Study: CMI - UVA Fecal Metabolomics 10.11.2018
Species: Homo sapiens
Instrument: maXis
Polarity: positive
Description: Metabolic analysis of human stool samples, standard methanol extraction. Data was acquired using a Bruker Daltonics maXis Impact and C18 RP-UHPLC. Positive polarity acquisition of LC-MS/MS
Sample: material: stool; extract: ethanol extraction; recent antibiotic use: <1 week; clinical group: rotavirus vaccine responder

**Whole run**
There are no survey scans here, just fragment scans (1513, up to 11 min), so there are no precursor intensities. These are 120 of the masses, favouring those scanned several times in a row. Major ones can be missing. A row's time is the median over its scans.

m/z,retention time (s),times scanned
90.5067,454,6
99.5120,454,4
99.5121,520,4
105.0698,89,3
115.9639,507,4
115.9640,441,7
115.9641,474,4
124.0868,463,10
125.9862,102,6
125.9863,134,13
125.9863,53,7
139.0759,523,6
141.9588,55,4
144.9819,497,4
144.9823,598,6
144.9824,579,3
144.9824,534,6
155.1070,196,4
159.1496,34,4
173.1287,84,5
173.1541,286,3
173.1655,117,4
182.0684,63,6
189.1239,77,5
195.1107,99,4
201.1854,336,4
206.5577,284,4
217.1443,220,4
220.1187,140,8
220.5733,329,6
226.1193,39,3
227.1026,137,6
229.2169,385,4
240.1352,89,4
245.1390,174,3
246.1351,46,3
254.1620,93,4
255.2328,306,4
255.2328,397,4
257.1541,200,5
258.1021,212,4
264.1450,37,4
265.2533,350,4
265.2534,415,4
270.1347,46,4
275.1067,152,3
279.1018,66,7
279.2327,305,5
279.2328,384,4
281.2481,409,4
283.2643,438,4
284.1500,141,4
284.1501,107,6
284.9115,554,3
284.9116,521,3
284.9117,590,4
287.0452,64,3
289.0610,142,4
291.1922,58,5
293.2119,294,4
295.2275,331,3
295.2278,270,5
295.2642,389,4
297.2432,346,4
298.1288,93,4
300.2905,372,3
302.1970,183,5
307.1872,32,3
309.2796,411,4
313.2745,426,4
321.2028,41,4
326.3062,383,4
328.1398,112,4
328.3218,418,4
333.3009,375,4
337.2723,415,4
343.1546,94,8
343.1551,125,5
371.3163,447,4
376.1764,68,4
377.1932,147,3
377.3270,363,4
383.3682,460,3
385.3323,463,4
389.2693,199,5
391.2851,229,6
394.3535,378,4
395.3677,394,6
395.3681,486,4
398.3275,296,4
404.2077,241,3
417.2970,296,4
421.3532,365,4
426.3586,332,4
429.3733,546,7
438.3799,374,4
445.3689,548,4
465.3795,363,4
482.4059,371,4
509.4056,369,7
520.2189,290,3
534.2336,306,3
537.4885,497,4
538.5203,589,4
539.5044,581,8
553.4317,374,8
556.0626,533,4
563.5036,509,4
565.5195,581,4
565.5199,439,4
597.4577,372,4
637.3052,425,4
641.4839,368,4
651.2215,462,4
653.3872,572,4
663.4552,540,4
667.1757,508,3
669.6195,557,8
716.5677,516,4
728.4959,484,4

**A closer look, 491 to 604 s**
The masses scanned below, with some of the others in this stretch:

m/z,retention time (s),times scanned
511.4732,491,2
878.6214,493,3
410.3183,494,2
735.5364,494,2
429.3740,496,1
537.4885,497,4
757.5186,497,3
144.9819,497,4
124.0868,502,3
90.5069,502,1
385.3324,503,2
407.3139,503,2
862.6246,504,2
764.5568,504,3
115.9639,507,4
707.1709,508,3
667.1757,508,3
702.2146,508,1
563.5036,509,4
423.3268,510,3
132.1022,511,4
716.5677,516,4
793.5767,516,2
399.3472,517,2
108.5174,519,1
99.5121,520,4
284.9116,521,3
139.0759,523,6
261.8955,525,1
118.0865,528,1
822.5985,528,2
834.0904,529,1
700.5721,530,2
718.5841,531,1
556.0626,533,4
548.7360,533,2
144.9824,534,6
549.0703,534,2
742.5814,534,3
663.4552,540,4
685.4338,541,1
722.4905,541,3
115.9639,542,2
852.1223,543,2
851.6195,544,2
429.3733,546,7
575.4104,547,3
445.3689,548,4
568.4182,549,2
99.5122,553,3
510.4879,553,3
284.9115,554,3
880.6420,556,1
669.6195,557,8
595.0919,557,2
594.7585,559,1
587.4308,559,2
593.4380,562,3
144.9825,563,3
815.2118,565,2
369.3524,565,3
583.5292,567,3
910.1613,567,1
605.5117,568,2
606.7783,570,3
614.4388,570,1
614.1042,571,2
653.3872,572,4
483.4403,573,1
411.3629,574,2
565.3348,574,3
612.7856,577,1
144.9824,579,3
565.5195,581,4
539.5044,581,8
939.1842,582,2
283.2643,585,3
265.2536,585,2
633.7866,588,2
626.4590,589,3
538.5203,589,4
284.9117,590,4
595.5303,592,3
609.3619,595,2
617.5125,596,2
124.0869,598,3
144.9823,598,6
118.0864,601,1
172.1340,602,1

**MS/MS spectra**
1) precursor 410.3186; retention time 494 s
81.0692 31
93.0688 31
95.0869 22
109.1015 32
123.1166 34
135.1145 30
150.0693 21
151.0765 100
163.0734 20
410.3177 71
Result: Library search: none. No formula scored well. Fragments with one fitting formula: 123.1166 C9H15+, 109.1015 C8H13+, 81.0692 C6H9+.

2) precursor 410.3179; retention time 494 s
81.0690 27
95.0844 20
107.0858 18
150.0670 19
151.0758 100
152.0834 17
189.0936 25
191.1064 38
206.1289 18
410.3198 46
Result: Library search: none. No formula scored well. Fragments with one fitting formula: 151.0758 C9H11O2+, 107.0858 C8H11+.

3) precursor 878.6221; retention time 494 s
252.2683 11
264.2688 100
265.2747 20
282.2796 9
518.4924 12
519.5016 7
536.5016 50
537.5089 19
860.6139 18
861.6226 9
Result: Tentatively the lipid Hex2Cer 34:1;O3 (C46H87NO14, [M+H]+). Confidence 0.87.
Fragment ions:
  860.6139 = C46H86NO13+ loss of H2O
  536.5016 = C34H66NO3+
  518.4924 = C34H64NO2+
  282.2796 = C18H36NO+
  264.2688 = C18H34N+
  252.2683 = C17H34N+

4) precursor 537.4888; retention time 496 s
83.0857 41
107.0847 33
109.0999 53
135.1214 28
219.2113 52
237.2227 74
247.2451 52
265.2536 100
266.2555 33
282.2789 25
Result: Ion formula C34H65O4+; adduct and structure open. Some main peaks are unassigned, so the spectrum may be mixed.

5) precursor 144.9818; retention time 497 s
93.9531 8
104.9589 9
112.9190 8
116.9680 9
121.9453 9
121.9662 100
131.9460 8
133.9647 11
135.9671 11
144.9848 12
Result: Reads as inorganic or metal-containing ion. Confidence 0.80.

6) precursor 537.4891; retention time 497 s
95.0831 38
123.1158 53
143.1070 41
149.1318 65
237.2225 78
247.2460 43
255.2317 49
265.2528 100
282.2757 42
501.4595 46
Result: Ion formula C34H65O4+; adduct and structure open.

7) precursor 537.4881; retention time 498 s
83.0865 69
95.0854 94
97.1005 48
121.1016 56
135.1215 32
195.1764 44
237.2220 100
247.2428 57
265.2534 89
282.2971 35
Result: Ion formula C34H65O4+; adduct and structure open.

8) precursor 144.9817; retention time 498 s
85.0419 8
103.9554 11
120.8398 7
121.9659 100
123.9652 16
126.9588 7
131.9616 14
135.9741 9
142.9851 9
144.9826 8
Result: Reads as inorganic or metal-containing ion. Confidence 0.80.

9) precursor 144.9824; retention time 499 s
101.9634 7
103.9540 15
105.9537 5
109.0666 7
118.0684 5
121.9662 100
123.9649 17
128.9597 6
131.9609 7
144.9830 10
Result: Reads as inorganic or metal-containing ion. Confidence 0.80.

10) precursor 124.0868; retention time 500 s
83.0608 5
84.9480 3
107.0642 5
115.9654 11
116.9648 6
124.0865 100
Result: Tentative composition C6H10N3+.

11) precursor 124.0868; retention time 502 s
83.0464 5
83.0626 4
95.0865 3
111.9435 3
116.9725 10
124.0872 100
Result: Ion formula C6H10N3+; adduct and structure open. This scan alone may not settle the call.

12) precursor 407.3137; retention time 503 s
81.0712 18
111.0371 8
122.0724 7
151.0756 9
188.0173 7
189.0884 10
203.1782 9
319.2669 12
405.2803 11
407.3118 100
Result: Ion formula C23H44NaO4+; adduct and structure open. Another ion of the same compound would help confirm this.

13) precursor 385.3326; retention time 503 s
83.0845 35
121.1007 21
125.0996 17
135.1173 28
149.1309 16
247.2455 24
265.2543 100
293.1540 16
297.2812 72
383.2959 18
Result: Ion formula C23H45O4+; adduct and structure open.

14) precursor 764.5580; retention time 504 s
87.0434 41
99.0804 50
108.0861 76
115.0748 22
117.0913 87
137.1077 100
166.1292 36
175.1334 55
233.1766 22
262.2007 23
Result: Tentative composition C44H79NO7P+. This scan alone may not settle the call.

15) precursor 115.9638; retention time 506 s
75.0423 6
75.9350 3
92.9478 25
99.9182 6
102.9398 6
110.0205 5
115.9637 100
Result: Reads as inorganic or metal-containing ion. Confidence 0.65.

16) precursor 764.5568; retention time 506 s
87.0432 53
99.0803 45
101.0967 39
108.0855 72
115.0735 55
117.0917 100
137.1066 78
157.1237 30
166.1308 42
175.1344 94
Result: Tentative composition C44H79NO7P+. This scan alone may not settle the call.

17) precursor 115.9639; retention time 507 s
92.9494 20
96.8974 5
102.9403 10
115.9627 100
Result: Reads as inorganic or metal-containing ion. This scan alone may not settle the call. Confidence 0.78.

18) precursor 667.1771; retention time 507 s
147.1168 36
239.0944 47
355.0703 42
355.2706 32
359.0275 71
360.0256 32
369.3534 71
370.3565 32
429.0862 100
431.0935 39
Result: Reads as siloxane background ion. This scan alone may not settle the call. Confidence 0.93.

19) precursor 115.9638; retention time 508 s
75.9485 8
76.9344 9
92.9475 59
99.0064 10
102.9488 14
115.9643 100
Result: Reads as inorganic or metal-containing ion. Confidence 0.65.

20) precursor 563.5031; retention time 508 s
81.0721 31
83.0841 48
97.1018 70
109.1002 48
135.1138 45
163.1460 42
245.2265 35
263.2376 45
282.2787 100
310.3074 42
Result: Tentative composition C36H67O4+. This scan alone may not settle the call. Some main peaks are unassigned, so the spectrum may be mixed.

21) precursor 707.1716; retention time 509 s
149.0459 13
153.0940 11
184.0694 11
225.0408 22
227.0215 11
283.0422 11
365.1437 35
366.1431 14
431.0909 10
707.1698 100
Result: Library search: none. No formula scored well. Fragments with one fitting formula: 149.0459 C6H5N4O+.

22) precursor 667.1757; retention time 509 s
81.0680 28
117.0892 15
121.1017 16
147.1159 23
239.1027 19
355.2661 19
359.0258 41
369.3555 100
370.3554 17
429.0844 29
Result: Reads as siloxane background ion. This scan alone may not settle the call. Confidence 0.93.

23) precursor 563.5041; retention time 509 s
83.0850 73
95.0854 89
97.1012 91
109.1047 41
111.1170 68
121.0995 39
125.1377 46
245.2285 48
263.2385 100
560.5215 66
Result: Ion formula C36H67O4+; adduct and structure open.

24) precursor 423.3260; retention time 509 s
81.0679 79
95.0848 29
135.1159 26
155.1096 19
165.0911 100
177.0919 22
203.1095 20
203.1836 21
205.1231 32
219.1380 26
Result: Ion formula C29H43O2+; adduct and structure open. Some main peaks are unassigned, so the spectrum may be mixed.

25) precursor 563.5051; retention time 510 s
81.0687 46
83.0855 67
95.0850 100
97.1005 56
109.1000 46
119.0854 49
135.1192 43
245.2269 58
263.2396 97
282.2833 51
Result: Ion formula C36H67O4+; adduct and structure open. This scan alone may not settle the call. Some main peaks are unassigned, so the spectrum may be mixed.

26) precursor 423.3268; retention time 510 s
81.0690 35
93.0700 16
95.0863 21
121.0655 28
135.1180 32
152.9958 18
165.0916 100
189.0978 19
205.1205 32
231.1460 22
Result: Ion formula C29H43O2+; adduct and structure open.

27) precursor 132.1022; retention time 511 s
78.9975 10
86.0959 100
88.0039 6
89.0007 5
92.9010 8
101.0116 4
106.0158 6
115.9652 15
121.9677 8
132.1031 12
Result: [M+H]+ of C6H13NO2; a weak lead is Leucine, CC(C)CC(N)C(=O)O or something close to it. Confidence 0.51. Class: Carboxylic acids and derivatives.
Fragment ions:
  132.1031 = precursor
  86.0959 = C5H12N+ loss of CH2O2

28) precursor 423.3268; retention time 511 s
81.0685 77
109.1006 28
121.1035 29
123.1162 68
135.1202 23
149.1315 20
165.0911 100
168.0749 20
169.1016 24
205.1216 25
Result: Ion formula C29H43O2+; adduct and structure open.

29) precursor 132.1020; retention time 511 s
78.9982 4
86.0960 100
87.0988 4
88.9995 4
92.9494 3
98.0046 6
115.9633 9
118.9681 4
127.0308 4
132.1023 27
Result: [M+H]+ of C6H13NO2; a weak lead is Leucine, CC(C)CC(N)C(=O)O or something close to it. Confidence 0.51. Class: Carboxylic acids and derivatives.
Fragment ions:
  132.1023 = precursor
  86.0960 = C5H12N+ loss of CH2O2

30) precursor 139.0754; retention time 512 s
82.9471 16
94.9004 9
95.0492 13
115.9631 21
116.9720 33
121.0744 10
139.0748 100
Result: C8H11O2+; most likely C8H10O2 as [M+H]+. No structure assigned.

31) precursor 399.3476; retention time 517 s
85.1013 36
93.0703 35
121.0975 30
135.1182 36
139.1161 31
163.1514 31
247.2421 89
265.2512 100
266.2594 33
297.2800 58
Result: Tentative composition C24H47O4+.

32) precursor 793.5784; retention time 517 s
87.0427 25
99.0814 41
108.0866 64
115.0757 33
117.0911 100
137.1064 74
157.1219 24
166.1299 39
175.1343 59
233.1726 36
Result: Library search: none. No formula scored well. Fragments with one fitting formula: 117.0911 C6H13O2+, 115.0757 C6H11O2+.

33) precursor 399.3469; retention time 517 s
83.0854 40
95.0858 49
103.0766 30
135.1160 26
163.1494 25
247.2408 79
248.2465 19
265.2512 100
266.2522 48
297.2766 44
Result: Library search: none. No formula scored well. Fragments with one fitting formula: 95.0858 C7H11+, 83.0854 C6H11+.

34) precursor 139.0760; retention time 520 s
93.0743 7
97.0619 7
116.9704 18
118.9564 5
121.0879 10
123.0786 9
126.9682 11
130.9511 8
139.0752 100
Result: Tentative composition C8H11O2+.

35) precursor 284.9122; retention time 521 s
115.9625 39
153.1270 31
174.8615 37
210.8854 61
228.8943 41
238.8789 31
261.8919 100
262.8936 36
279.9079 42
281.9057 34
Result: Reads as inorganic or metal-containing ion. Confidence 0.65.

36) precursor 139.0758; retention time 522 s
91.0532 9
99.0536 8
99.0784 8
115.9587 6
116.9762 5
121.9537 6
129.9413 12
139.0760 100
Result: Ion formula C8H11O2+; adduct and structure open. This scan alone may not settle the call.

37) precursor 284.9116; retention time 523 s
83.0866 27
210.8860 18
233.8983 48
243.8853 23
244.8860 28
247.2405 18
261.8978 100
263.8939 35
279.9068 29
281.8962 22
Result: Reads as inorganic or metal-containing ion. Confidence 0.65.

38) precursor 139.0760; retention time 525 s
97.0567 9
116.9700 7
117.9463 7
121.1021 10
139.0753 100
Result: Tentative composition C8H11O2+.

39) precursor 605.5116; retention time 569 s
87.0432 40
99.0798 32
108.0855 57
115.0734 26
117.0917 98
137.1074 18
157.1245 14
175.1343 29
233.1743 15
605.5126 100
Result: Ion formula C36H70NaO5+; adduct and structure open. Another ion of the same compound would help confirm this. Confidence 0.94.
Fragment ions:
  605.5126 = precursor
  233.1743 = C12H25O4+
  117.0917 = C6H13O2+
  99.0798 = C6H11O+
  87.0432 = C4H7O2+

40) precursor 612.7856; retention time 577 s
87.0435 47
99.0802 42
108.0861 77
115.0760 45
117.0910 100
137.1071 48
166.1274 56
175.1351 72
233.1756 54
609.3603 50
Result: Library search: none. No formula scored well. Fragments with one fitting formula: 137.1071 C8H13N2+, 117.0910 C6H13O2+, 115.0760 C6H11O2+, 87.0435 C4H7O2+.

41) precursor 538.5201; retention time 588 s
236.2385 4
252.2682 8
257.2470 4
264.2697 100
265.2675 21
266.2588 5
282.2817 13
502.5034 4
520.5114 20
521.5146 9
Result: Level 3: C34H67NO3 | [M+H]+ | Cer 18:1;O2/16:0 or isomer.
Fragment ions:
  520.5114 = C34H66NO2+ loss of H2O
  264.2697 = C18H34N+
  252.2682 = C17H34N+

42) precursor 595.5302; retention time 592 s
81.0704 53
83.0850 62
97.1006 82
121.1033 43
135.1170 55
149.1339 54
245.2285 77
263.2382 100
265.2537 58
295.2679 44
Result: Tentative composition C37H71O5+. This scan alone may not settle the call.

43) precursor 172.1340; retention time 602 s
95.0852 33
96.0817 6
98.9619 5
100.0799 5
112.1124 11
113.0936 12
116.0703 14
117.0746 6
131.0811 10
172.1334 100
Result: Tentative composition C9H18NO2+. Confidence 0.87.
Fragment ions:
  172.1334 = precursor
  116.0703 = C5H10NO2+ loss of C4H8
  112.1124 = C7H14N+ loss of C2H4O2
  96.0817 = C6H10N+ loss of C3H8O2
  95.0852 = C7H11+ loss of C2H7NO2

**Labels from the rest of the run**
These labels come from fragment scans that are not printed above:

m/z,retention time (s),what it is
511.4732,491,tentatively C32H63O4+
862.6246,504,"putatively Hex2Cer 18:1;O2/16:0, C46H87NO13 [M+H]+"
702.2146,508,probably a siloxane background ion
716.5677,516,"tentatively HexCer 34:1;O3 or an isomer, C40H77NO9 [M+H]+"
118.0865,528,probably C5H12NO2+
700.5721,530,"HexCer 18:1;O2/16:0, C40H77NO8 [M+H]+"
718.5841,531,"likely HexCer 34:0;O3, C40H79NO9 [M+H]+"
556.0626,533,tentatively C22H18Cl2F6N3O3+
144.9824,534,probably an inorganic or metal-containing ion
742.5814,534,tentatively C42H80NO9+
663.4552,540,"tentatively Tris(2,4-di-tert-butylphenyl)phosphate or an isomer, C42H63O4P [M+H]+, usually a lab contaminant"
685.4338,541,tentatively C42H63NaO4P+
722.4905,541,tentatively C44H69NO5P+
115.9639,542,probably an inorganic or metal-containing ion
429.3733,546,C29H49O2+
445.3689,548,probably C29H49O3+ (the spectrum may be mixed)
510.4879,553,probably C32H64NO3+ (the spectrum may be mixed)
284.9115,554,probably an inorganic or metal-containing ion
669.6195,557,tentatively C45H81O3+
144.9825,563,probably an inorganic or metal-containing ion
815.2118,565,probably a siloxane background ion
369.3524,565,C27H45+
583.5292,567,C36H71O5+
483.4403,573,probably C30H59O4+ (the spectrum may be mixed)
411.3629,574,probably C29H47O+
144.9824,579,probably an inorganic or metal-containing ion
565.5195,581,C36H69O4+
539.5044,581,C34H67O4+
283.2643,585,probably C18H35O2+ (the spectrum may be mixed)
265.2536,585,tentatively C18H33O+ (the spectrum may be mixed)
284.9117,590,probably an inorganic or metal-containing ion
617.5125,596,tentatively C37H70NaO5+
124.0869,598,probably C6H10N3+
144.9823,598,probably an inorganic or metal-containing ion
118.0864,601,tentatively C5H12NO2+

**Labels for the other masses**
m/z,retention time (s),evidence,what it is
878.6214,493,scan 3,"tentatively Hex2Cer 34:1;O3, C46H87NO14 [M+H]+"
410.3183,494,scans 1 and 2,unknown
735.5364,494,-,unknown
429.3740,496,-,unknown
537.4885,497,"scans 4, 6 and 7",probably C34H65O4+ (the spectrum may be mixed)
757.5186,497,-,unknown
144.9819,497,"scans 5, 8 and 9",probably an inorganic or metal-containing ion
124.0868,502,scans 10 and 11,tentatively C6H10N3+
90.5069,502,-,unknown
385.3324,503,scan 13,probably C23H45O4+
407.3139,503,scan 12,probably C23H44NaO4+
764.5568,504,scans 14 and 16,tentatively C44H79NO7P+
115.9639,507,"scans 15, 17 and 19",probably an inorganic or metal-containing ion
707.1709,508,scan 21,unknown
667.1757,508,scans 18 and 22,probably a siloxane background ion
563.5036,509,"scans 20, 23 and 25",tentatively C36H67O4+ (the spectrum may be mixed)
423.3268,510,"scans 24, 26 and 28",probably C29H43O2+ (the spectrum may be mixed)
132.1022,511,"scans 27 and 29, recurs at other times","tentatively Leucine or an isomer, C6H13NO2 [M+H]+ (perhaps background, or a peak's tail)"
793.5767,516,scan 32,unknown
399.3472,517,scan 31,tentatively C24H47O4+
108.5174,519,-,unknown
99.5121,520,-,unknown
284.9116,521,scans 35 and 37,probably an inorganic or metal-containing ion
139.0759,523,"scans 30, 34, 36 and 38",probably C8H10O2 [M+H]+
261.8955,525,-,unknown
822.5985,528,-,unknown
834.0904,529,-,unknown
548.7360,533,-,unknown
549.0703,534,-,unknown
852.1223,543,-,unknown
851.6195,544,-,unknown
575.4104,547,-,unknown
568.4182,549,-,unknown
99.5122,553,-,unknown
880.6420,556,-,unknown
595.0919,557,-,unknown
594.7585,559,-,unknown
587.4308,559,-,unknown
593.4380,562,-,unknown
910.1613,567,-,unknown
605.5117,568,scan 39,probably C36H70NaO5+
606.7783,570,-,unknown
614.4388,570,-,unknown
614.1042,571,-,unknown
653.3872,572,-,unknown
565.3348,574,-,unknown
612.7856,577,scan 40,unknown
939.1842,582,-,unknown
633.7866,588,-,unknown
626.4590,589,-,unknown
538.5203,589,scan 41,"tentatively Cer 18:1;O2/16:0 or an isomer, C34H67NO3 [M+H]+"
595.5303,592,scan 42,tentatively C37H71O5+
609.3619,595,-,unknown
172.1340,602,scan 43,tentatively C9H18NO2+